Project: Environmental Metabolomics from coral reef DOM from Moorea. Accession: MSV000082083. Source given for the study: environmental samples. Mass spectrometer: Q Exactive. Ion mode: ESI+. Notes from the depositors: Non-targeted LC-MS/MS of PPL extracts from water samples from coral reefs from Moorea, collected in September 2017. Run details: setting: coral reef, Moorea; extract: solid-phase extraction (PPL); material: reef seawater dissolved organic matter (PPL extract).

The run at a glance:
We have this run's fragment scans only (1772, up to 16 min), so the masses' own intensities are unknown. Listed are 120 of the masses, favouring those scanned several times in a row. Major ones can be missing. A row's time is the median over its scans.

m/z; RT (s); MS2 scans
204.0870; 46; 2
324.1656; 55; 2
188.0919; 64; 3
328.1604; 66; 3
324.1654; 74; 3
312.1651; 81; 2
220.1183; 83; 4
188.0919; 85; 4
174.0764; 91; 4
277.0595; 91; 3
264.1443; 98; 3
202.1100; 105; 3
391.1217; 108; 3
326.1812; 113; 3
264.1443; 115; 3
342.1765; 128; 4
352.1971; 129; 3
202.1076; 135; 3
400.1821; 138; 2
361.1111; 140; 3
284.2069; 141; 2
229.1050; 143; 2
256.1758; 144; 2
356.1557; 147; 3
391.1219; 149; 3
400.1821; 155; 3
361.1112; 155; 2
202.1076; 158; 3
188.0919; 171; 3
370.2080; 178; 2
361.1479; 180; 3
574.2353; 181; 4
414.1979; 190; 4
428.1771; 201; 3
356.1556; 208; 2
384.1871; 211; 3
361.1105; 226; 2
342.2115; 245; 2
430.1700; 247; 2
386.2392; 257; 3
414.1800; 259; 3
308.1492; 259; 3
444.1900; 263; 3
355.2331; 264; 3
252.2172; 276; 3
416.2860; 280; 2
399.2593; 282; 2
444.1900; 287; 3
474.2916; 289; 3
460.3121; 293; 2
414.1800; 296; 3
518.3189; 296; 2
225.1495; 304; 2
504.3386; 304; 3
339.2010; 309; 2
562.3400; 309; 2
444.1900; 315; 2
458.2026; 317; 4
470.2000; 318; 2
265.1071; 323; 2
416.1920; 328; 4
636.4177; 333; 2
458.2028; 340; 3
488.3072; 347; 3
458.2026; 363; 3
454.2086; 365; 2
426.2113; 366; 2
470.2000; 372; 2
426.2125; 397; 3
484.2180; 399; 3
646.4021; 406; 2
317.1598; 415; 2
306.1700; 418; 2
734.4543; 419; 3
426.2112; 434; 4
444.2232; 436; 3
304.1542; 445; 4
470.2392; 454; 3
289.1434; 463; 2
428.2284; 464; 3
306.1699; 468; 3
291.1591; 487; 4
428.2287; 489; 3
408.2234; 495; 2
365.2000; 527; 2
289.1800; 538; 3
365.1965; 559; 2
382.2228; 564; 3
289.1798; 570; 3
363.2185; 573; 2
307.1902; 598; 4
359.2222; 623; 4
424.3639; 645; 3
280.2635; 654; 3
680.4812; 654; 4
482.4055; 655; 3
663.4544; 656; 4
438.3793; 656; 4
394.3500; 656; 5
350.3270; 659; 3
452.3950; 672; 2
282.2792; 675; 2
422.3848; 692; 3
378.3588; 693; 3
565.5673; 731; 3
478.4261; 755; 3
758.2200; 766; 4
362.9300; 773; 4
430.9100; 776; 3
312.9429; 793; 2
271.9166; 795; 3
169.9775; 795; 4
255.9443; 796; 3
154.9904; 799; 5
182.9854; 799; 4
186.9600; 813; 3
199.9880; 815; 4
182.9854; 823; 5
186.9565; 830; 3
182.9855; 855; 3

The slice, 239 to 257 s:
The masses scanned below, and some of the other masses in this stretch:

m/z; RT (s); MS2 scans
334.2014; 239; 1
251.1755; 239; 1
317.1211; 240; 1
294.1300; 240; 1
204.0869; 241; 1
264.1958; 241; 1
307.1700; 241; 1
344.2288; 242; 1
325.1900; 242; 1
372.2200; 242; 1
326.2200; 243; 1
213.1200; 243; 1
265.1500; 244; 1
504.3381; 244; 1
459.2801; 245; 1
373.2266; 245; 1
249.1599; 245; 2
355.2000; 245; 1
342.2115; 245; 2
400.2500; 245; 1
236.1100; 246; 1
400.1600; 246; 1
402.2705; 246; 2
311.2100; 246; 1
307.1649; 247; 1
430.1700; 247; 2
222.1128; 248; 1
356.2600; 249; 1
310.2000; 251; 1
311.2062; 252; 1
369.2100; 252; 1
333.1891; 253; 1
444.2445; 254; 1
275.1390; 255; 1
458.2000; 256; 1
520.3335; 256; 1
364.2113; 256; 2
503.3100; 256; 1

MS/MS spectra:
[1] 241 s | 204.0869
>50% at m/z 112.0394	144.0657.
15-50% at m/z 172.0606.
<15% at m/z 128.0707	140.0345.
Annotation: Composition C8H14NO5+; not identified further. Estimated probability 0.99.

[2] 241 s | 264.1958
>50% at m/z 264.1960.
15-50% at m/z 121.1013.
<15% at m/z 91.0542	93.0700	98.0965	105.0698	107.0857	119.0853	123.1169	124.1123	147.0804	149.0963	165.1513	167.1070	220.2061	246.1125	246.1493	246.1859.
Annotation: Composition C16H26NO2+; not identified further. Estimated probability 1.00.

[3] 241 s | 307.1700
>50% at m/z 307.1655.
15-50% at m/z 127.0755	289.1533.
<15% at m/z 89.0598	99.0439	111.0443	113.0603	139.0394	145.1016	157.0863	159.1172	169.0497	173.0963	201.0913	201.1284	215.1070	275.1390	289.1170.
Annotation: By mass alone: 159.1172 C12H15+, 157.0863 C8H13O3+, 145.1016 C11H13+, 127.0755 C7H11O2+, 89.0598 C4H9O2+. Commonly read as 89.0598 (polyethylene glycol unit), though other structures fit.

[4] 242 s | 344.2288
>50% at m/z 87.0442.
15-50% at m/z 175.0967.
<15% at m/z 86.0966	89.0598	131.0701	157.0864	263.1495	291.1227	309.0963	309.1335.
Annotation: Tentatively heptaethylene glycol, OCCOCCOCCOCCOCCOCCOCCO (C14H30O8, [M+NH4]+). Estimated probability 0.68.
Chance of each structure for C14H30O8 [M+NH4]+: heptaethylene glycol, OCCOCCOCCOCCOCCOCCOCCO 68% | not listed 32%

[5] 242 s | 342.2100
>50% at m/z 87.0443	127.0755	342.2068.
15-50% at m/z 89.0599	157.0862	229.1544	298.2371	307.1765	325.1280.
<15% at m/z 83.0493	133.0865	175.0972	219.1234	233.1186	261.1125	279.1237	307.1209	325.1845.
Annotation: By mass alone: 157.0862 C8H13O3+, 133.0865 C6H13O3+, 127.0755 C7H11O2+, 89.0599 C4H9O2+, 87.0443 C4H7O2+. Commonly read as 89.0599 (polyethylene glycol unit), though other structures fit.

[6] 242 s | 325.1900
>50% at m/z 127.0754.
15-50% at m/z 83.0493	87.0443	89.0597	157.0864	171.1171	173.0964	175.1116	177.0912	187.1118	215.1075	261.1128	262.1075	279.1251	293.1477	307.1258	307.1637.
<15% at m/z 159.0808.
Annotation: By mass alone: 171.1171 C13H15+, 127.0754 C7H11O2+, 89.0597 C4H9O2+, 87.0443 C4H7O2+, 83.0493 C5H7O+. Commonly read as 89.0597 (polyethylene glycol unit), though other structures fit.

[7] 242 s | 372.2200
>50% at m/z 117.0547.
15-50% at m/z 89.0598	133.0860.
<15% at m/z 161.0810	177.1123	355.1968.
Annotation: Formula candidates: C19H34NO4S+, score 0.67. By mass alone: 161.0810 C7H13O4+, 133.0860 C6H13O3+, 117.0547 C5H9O3+, 89.0598 C4H9O2+. Commonly read as 133.0860 (polyethylene glycol unit), 89.0598 (polyethylene glycol unit), though other structures fit.

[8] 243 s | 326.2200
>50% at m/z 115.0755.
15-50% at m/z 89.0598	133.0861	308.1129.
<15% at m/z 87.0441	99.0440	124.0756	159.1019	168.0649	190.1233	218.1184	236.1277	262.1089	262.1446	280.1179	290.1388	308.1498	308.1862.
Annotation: By mass alone: 133.0861 C6H13O3+, 115.0755 C6H11O2+, 99.0440 C5H7O2+, 89.0598 C4H9O2+, 87.0441 C4H7O2+. Commonly read as 133.0861 (polyethylene glycol unit), 89.0598 (polyethylene glycol unit), though other structures fit.

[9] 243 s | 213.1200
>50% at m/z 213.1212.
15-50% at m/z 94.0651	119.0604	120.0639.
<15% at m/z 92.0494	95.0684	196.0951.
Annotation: Unknown.

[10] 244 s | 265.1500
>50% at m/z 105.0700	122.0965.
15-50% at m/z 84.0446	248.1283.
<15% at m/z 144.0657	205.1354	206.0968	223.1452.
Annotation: By mass alone: 144.0657 C6H10NO3+, 122.0965 C8H12N+, 84.0446 C4H6NO+. Commonly read as 84.0446 (glutamate or glutamine fragment), though other structures fit.

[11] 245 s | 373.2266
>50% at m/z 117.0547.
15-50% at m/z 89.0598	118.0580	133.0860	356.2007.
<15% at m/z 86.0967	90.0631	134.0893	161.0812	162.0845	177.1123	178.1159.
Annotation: Ion C15H34NO9+, likely [M+NH4]+ of C15H30O9; structure open. The selected precursor is its M+1 isotope peak. Estimated probability 0.90.

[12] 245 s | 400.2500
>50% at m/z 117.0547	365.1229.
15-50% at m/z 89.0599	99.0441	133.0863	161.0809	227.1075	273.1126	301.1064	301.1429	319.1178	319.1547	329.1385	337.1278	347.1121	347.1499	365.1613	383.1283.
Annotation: By mass alone: 133.0863 C6H13O3+, 117.0547 C5H9O3+, 99.0441 C5H7O2+, 89.0599 C4H9O2+. Commonly read as 133.0863 (polyethylene glycol unit), 89.0599 (polyethylene glycol unit), though other structures fit.

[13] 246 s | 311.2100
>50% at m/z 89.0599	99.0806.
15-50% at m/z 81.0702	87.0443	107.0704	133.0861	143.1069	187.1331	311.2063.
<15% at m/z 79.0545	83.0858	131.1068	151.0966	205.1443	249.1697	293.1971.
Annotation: By mass alone: 133.0861 C6H13O3+, 99.0806 C6H11O+, 89.0599 C4H9O2+, 87.0443 C4H7O2+, 81.0702 C6H9+. Commonly read as 133.0861 (polyethylene glycol unit), 89.0599 (polyethylene glycol unit), though other structures fit.

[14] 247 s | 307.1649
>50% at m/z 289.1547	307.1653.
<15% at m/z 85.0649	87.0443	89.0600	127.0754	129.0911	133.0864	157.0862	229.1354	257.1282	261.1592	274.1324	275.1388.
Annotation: Ion C16H23N2O4+, likely [M+H]+ of C16H22N2O4; structure open. Estimated probability 0.88.

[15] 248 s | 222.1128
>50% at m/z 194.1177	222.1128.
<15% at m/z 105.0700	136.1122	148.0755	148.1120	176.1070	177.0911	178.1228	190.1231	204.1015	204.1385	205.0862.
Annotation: Composition C12H16NO3+; not identified further. Estimated probability 1.00.

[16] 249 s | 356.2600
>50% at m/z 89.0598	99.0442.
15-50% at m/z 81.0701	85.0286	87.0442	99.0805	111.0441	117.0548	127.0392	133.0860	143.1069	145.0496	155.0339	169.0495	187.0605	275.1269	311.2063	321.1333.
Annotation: By mass alone: 143.1069 C8H15O2+, 133.0860 C6H13O3+, 117.0548 C5H9O3+, 99.0442 C5H7O2+, 89.0598 C4H9O2+. Commonly read as 133.0860 (polyethylene glycol unit), 89.0598 (polyethylene glycol unit), though other structures fit.

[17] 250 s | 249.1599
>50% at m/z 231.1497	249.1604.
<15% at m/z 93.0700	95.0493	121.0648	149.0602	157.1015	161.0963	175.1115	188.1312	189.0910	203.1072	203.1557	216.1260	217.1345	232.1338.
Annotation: Composition C14H21N2O2+; not identified further. Estimated probability 0.97.

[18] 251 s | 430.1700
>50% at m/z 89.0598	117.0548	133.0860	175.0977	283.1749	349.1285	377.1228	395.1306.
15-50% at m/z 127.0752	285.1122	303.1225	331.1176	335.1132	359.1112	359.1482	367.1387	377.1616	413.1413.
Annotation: Ion C19H28NO10+, likely [M+NH4]+ of C19H24O10; structure open. Estimated probability 0.97.

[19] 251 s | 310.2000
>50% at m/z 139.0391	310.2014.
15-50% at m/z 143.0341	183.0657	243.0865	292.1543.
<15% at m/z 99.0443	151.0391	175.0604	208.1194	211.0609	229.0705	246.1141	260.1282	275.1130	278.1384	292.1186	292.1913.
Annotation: Best ion formula, uncertain: C17H28NO4+. Estimated probability 0.79.

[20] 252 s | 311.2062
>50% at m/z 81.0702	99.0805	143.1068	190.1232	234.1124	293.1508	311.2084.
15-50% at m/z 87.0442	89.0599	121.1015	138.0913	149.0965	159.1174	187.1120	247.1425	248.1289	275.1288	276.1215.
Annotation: Ion C14H31O7+, likely [M+H]+ of C14H30O7; structure open.

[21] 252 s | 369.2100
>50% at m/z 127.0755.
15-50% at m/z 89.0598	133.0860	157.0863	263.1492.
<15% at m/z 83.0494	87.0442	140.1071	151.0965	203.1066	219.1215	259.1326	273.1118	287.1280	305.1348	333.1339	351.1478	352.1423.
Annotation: Ion C16H33O9+, likely [M+H]+ of C16H32O9; structure open. Estimated probability 0.95.

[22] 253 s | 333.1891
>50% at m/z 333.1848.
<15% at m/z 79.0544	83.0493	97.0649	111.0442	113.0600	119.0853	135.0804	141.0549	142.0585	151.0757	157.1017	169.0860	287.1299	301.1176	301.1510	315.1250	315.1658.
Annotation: Elutes with scan 20, and together they fit one molecule, C14H30O7, as [M+H]+ there and [M+Na]+ here. Going by this scan only: By mass alone: 141.0549 C7H9O3+, 113.0600 C6H9O2+, 111.0442 C6H7O2+, 97.0649 C6H9O+, 83.0493 C5H7O+.

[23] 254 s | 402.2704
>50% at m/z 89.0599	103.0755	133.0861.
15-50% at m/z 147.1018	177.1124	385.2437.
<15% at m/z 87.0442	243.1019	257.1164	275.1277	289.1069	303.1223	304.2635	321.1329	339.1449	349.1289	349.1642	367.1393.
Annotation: [M+NH4]+ of C17H36O9; a weak lead is COCCOCCOCCOCCOCCOCCOCCOCCO or something close to it. Estimated probability 0.52.
Chance of each structure for C17H36O9 [M+NH4]+: COCCOCCOCCOCCOCCOCCOCCOCCO 35% | not listed 65%

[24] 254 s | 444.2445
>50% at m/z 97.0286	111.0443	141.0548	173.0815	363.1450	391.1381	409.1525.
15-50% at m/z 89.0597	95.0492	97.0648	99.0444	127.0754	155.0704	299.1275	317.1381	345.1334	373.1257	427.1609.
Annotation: Ion C18H38NO11+, likely [M+NH4]+ of C18H34O11; structure open. A better scan would help confirm this. Estimated probability 0.87.
Chance of each structure for C18H34O11 [M+NH4]+: COC(=O)CCOCCOCCOCCOCCOCCOCCOCC(=O)O 8% | CC(=O)OCCOCCOCCOCCOCCOCCOCCOCC(=O)O 3% | not listed 89%

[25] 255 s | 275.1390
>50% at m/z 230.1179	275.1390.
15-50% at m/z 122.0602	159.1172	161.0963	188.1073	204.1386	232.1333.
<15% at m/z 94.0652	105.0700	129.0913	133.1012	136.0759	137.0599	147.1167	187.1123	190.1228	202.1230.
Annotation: Composition C15H19N2O3+; not identified further. Estimated probability 1.00.

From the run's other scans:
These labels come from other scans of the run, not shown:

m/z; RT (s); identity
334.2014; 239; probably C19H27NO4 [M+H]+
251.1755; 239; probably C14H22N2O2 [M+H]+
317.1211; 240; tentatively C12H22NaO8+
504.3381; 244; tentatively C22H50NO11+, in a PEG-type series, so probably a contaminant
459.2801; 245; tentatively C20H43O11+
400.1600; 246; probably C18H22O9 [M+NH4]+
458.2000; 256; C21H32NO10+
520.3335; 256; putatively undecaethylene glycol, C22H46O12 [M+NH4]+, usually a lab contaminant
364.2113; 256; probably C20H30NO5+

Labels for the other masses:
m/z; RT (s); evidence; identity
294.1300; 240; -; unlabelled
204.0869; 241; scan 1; C8H14NO5+
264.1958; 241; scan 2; C16H26NO2+
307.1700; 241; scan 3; unlabelled
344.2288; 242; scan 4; tentatively heptaethylene glycol, C14H30O8 [M+NH4]+, usually a lab contaminant
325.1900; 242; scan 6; unlabelled
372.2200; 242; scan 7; unlabelled
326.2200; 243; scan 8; unlabelled
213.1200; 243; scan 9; unlabelled
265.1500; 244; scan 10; unlabelled
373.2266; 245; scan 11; perhaps an isotope peak of C15H34NO9+
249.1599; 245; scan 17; C14H21N2O2+
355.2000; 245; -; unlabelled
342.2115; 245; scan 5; unlabelled
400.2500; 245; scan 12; unlabelled
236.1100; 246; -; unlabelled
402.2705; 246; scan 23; tentatively COCCOCCOCCOCCOCCOCCOCCOCCO or an isomer, C17H36O9 [M+NH4]+, usually a lab contaminant
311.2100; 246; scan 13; unlabelled
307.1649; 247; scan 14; probably C16H22N2O4 [M+H]+
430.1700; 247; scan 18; probably C19H24O10 [M+NH4]+
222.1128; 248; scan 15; C12H16NO3+
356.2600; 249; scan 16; unlabelled
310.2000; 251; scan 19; tentatively C17H28NO4+
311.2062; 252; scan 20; probably C14H30O7 [M+H]+, in a PEG-type series, so probably a contaminant
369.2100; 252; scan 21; probably C16H32O9 [M+H]+
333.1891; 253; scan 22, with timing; probably [M+Na]+ of the molecule that gives 311.2062 (C14H30O7), in a PEG-type series, so probably a contaminant
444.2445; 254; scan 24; probably C18H34O11 [M+NH4]+
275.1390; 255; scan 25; C15H19N2O3+
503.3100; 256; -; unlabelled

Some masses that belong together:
- At 252 s, 2 masses probably come from one molecule, C14H30O7, in a PEG-type series, so probably a contaminant: 311.2062 [M+H]+ and 333.1891 [M+Na]+.